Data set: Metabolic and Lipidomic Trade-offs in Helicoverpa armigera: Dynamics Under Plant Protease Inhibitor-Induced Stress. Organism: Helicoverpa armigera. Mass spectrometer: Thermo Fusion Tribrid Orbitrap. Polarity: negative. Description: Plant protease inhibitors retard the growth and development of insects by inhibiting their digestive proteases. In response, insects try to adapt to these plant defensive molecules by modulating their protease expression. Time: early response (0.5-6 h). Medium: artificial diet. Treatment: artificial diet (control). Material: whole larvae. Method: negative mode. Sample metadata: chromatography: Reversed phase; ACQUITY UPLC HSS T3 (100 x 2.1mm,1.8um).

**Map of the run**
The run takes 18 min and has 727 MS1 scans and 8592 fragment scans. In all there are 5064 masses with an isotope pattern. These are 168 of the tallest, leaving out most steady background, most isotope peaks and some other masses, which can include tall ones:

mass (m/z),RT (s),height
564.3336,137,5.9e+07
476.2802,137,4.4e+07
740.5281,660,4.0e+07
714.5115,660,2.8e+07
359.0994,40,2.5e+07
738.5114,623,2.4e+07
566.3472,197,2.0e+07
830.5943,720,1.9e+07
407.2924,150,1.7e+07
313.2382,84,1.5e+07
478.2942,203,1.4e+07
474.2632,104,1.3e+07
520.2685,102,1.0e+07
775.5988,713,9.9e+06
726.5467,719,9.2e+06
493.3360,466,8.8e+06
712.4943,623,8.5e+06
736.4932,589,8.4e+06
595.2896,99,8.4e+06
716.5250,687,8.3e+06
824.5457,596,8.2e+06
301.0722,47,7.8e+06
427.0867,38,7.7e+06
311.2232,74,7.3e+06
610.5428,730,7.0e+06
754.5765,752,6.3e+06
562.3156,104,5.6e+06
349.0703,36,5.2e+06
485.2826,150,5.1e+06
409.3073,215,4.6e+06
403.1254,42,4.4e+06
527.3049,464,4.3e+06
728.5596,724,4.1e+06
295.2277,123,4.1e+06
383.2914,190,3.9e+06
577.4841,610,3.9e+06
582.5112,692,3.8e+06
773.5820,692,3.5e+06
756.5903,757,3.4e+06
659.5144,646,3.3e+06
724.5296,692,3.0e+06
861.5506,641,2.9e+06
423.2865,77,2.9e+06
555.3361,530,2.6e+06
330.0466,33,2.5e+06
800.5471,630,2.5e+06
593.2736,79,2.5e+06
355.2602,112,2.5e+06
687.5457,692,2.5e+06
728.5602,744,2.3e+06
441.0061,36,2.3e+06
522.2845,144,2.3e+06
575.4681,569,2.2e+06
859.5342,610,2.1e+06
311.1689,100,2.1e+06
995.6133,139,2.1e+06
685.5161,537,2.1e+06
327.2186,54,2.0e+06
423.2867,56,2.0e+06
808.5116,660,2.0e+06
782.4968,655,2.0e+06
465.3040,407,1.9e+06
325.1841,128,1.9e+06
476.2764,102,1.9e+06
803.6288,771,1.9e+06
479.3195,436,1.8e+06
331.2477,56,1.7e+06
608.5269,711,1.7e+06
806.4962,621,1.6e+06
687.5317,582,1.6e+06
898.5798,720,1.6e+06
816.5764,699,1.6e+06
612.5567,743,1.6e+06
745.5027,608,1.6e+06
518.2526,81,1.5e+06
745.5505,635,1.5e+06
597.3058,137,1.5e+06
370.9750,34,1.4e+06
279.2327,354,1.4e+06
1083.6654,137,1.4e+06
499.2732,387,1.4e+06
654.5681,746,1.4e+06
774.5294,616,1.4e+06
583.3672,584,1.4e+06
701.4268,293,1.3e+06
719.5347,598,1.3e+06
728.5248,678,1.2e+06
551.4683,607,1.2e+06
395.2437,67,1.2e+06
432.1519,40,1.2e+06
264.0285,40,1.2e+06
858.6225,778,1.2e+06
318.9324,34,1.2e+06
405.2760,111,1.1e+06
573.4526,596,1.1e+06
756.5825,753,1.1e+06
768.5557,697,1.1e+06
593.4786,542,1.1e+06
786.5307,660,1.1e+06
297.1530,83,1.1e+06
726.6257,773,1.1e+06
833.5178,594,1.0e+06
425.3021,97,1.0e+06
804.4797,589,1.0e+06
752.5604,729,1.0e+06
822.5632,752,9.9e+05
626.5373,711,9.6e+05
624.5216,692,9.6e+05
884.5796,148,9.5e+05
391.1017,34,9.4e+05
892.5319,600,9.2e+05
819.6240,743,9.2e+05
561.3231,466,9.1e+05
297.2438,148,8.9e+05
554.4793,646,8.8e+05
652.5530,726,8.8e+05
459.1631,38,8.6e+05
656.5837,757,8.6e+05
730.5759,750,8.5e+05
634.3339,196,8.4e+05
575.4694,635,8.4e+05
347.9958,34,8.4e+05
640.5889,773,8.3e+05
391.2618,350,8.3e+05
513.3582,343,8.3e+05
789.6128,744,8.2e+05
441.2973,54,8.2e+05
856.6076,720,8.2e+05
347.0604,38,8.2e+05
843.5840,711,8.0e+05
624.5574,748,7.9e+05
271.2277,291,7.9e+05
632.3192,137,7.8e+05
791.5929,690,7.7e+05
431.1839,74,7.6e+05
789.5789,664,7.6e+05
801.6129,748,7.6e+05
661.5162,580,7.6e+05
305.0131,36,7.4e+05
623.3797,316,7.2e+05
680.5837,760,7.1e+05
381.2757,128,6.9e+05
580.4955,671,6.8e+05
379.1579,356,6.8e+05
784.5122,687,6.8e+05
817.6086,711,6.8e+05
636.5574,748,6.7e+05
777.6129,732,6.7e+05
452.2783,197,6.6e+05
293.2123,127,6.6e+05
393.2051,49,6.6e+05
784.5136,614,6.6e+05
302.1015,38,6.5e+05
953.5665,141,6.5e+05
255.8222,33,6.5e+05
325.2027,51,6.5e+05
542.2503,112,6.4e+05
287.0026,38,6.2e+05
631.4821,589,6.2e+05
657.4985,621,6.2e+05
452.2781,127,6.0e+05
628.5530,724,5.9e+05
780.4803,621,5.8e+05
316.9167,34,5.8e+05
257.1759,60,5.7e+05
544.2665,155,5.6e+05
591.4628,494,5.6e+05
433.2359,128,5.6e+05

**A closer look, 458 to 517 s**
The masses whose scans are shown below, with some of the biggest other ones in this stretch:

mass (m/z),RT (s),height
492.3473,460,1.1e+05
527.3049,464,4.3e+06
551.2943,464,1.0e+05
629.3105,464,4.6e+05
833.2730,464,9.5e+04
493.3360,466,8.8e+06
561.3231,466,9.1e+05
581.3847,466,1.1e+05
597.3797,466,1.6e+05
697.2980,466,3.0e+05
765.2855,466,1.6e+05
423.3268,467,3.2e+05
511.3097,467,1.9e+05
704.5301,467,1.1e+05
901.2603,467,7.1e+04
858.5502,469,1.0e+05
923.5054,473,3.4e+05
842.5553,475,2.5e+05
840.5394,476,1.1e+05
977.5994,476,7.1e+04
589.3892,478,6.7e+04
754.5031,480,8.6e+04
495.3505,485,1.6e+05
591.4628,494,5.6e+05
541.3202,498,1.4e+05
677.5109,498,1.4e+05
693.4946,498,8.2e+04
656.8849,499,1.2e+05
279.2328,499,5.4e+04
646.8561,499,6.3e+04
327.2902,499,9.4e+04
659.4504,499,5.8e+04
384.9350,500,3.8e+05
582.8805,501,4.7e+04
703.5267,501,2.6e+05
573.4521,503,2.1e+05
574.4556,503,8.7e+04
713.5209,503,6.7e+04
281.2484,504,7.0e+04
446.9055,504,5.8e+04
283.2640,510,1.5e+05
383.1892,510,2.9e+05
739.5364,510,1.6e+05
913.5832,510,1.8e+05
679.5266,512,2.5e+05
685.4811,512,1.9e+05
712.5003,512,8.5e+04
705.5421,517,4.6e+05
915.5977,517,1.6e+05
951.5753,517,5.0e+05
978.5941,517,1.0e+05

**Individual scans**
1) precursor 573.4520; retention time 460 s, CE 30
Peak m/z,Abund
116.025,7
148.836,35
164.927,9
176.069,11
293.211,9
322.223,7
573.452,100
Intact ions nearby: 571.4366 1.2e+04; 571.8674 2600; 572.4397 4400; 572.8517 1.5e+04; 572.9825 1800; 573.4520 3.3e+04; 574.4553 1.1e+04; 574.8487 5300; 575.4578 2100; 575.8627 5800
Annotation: Ion formula probably C36H61O5-. A better scan would help confirm this.

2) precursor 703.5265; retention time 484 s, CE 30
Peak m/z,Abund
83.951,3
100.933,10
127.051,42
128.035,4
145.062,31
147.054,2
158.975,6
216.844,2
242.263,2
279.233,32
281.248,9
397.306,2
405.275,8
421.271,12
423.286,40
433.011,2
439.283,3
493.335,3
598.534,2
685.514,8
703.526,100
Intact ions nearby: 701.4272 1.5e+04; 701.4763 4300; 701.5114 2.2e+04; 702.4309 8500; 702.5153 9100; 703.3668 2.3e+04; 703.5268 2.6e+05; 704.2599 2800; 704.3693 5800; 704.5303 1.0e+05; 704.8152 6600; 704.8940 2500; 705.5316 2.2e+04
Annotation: Ion formula probably C41H71N2O7-.

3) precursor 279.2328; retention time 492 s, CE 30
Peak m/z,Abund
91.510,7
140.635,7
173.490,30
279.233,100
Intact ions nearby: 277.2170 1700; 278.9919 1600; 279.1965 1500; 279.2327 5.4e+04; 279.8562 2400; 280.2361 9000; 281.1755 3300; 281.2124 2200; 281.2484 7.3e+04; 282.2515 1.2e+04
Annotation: Ion formula probably C18H31O2-. A better scan would help confirm this.

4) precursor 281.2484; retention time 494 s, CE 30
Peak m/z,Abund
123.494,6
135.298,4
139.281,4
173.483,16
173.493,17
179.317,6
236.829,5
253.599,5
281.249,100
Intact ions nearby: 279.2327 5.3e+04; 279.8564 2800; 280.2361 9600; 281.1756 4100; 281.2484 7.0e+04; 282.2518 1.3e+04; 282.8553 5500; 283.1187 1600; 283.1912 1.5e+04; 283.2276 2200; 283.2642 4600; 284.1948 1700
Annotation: Ion formula probably C18H33O2-. A better scan would help confirm this.

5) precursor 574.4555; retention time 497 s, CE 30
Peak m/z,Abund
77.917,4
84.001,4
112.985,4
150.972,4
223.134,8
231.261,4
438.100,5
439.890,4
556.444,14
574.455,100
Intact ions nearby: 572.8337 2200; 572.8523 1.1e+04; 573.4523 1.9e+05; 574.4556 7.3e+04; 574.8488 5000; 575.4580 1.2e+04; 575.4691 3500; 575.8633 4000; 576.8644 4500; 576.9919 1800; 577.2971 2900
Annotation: The ion is C36H61O5-. The selected precursor is its M+1 isotope peak.

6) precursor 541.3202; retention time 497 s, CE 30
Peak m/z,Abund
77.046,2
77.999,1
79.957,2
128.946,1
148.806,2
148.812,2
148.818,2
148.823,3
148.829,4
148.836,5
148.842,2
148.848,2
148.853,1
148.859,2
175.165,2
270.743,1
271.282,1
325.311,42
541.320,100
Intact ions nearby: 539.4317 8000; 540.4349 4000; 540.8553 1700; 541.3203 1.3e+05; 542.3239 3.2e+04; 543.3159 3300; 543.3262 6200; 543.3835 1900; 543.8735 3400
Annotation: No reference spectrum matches. Candidate ion formulas, none certain: C23H50N4O6PS- 0.39.

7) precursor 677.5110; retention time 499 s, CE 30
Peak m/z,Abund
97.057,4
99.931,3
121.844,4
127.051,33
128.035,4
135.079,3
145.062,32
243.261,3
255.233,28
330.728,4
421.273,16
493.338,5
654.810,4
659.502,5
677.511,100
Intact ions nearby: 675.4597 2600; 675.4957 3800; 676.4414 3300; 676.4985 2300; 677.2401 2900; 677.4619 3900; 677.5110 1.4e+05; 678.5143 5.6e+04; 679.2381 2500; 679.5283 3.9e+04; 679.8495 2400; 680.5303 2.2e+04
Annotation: Ion formula probably C39H69N2O7-.

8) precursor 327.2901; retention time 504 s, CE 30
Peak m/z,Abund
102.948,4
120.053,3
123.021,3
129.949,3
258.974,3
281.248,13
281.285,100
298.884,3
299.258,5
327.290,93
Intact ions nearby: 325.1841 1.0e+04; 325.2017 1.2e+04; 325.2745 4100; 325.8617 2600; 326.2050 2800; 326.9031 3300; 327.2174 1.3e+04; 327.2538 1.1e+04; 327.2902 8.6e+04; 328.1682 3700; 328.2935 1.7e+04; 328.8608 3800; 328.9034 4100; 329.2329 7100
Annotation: The ion is C20H39O3-. A better scan would help confirm this.

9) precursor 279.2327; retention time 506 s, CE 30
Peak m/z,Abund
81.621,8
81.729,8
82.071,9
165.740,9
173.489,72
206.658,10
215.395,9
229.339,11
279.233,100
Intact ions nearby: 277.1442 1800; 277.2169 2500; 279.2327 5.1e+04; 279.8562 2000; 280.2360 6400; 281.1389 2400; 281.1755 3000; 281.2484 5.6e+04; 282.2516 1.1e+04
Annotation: Ion formula probably C18H31O2-. A better scan would help confirm this.

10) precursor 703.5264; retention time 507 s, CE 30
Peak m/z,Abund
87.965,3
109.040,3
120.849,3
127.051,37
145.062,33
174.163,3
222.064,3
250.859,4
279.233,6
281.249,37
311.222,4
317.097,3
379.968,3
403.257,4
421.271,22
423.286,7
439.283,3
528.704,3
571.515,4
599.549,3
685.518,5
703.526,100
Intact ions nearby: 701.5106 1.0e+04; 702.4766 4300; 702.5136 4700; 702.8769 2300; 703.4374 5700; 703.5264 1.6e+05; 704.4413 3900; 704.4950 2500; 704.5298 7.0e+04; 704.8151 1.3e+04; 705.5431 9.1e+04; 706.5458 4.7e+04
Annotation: Ion formula probably C41H71N2O7-.

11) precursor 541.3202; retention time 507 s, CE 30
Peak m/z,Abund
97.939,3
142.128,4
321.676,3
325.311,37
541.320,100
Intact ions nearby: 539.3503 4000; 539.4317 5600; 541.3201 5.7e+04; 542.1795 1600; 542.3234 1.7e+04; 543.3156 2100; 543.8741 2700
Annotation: Ion formula probably C29H49O7S-.
Chance of each structure for C27H46O5S [M+CH3COO]-:
larsucosterol, CC(CCCC(C)(C)O)C1CCC2C3CC=C4CC(OS(=O)(=O)O)CCC4(C)C3CCC12C, p=34%
not listed, p=66%

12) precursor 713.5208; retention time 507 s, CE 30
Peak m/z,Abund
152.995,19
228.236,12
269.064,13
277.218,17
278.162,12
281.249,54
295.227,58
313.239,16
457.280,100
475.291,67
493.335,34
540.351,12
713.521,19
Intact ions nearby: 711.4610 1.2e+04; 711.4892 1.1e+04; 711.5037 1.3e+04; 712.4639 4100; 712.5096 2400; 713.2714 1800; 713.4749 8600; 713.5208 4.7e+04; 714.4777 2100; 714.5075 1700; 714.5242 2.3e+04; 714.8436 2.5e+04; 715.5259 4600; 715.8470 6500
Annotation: Likely formula C40H74O10 ([M-H]-, ion C40H73O10-).

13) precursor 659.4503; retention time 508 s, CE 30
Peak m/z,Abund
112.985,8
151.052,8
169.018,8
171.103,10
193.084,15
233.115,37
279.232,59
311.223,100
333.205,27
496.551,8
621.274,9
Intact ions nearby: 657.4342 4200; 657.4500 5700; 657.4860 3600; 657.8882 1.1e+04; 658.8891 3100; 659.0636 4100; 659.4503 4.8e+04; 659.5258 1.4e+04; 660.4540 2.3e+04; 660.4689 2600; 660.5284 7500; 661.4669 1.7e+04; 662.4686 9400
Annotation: Ion formula probably C37H64NaO8-. Another ion of the same compound would help confirm this.

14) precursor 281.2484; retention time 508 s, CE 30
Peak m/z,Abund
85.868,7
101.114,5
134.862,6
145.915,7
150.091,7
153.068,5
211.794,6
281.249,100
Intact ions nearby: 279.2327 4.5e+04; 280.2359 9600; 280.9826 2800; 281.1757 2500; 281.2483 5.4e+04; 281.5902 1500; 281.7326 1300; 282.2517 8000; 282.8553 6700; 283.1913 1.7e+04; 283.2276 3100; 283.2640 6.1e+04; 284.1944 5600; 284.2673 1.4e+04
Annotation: Ion formula probably C18H33O2-.

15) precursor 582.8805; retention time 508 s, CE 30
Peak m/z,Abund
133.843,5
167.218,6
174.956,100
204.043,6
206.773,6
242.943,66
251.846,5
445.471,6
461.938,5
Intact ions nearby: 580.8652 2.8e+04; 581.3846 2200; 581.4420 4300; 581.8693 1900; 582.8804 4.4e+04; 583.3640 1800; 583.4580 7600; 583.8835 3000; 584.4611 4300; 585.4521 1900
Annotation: Reads as inorganic or metal-containing ion.

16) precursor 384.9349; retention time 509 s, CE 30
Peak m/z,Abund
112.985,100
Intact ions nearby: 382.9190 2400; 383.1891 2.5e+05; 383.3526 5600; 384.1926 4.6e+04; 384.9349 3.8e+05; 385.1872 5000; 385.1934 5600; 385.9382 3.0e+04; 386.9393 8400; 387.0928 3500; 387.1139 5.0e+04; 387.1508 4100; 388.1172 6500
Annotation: Likely salt cluster ion: C6O6F9Na2-.

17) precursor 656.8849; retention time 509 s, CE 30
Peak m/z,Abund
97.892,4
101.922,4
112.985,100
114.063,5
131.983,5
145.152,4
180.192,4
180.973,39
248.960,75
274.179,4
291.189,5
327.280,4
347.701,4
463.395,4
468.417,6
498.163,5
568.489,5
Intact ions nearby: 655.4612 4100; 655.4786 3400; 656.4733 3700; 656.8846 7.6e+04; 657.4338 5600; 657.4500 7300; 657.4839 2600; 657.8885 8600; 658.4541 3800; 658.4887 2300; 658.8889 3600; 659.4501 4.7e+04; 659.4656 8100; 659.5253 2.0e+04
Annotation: Reads as inorganic or metal-containing ion.

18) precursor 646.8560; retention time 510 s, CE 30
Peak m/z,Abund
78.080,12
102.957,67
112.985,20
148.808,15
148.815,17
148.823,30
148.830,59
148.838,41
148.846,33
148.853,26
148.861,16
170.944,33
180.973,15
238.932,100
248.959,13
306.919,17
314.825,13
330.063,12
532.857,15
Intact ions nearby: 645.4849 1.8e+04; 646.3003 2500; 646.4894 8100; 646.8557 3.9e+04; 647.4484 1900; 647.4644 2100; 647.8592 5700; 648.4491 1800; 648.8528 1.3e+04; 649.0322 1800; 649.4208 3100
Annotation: Reads as inorganic or metal-containing ion.

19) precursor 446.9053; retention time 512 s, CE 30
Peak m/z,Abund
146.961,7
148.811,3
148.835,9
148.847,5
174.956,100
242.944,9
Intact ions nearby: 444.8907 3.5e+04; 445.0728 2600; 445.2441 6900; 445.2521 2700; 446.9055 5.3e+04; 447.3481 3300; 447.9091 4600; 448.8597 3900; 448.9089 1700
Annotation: Reads as inorganic or metal-containing ion.

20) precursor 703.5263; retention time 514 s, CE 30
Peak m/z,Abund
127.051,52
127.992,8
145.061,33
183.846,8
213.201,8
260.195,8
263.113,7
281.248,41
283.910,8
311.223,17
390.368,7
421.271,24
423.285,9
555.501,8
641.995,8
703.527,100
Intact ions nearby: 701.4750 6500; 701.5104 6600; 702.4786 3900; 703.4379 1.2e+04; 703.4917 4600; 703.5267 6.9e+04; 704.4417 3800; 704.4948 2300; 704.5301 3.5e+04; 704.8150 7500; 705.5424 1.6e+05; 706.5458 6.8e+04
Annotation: Ion formula probably C41H71N2O7-.

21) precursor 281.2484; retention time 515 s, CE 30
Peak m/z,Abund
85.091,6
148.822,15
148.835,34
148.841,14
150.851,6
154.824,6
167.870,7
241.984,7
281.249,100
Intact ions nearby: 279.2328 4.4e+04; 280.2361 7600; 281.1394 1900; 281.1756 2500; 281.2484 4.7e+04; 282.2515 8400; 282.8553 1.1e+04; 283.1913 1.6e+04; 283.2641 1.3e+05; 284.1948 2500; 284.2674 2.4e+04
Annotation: The ion is C18H33O2-. May be an in-source fragment.

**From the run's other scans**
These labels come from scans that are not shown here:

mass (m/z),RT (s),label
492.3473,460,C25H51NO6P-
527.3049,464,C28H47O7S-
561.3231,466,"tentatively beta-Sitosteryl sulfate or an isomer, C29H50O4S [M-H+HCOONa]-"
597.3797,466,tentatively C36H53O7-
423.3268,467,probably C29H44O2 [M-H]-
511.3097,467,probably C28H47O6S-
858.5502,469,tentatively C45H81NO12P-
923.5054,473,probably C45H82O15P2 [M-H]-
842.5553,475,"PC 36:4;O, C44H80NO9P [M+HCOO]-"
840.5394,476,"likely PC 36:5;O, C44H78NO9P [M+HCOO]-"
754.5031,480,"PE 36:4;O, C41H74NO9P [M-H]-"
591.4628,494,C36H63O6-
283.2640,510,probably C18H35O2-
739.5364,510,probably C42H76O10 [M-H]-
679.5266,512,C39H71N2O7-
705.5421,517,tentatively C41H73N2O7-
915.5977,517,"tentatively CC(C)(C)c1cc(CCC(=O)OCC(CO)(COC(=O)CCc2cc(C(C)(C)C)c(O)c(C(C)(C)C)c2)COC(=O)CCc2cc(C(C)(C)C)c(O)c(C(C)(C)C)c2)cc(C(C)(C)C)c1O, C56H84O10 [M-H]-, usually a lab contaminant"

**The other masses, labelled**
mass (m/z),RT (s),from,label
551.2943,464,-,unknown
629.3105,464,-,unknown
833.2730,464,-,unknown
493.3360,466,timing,probably [M-H]- of the molecule that gives 561.3231 (tentatively beta-Sitosteryl sulfate or an isomer)
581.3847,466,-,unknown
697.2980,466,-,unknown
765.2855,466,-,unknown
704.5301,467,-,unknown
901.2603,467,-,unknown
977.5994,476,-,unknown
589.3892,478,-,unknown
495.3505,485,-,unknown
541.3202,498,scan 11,tentatively C29H49O7S-
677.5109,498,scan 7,tentatively C39H69N2O7-
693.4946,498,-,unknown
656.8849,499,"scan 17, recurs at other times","probably an inorganic or metal-containing ion (perhaps background, or a peak's tail)"
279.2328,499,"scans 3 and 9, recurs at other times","tentatively C18H31O2- (perhaps background, or a peak's tail)"
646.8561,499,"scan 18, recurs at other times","probably an inorganic or metal-containing ion (perhaps background, or a peak's tail)"
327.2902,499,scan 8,probably C20H39O3-
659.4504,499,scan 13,tentatively C37H64NaO8-
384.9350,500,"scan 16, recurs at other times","probably a salt cluster ion (perhaps background, or a peak's tail)"
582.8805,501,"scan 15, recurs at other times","probably an inorganic or metal-containing ion (perhaps background, or a peak's tail)"
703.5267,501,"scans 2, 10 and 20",tentatively C41H71N2O7-
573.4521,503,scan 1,tentatively C36H61O5-
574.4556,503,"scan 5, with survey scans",probably an isotope peak of 573.4521
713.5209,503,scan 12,probably C40H74O10 [M-H]-
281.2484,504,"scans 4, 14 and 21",tentatively C18H33O2-
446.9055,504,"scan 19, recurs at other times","probably an inorganic or metal-containing ion (perhaps background, or a peak's tail)"
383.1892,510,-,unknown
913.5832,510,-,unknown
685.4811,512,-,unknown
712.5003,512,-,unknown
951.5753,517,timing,"probably [M+Cl]- of the molecule that gives 915.5977 (C56H84O10), usually a lab contaminant"
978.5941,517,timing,"probably [M+NO3]- of the molecule that gives 915.5977 (C56H84O10), usually a lab contaminant"

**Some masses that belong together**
- At 466 s, 2 masses probably come from one molecule, tentatively beta-Sitosteryl sulfate or an isomer (C29H50O4S): 561.3231 [M-H+HCOONa]- and 493.3360 [M-H]-.
- At 517 s, 3 masses probably come from one molecule, tentatively CC(C)(C)c1cc(CCC(=O)OCC(CO)(COC(=O)CCc2cc(C(C)(C)C)c(O)c(C(C)(C)C)c2)COC(=O)CCc2cc(C(C)(C)C)c(O)c(C(C)(C)C)c2)cc(C(C)(C)C)c1O (C56H84O10), usually a lab contaminant: 915.5977 [M-H]-, 951.5753 [M+Cl]- and 978.5941 [M+NO3]-.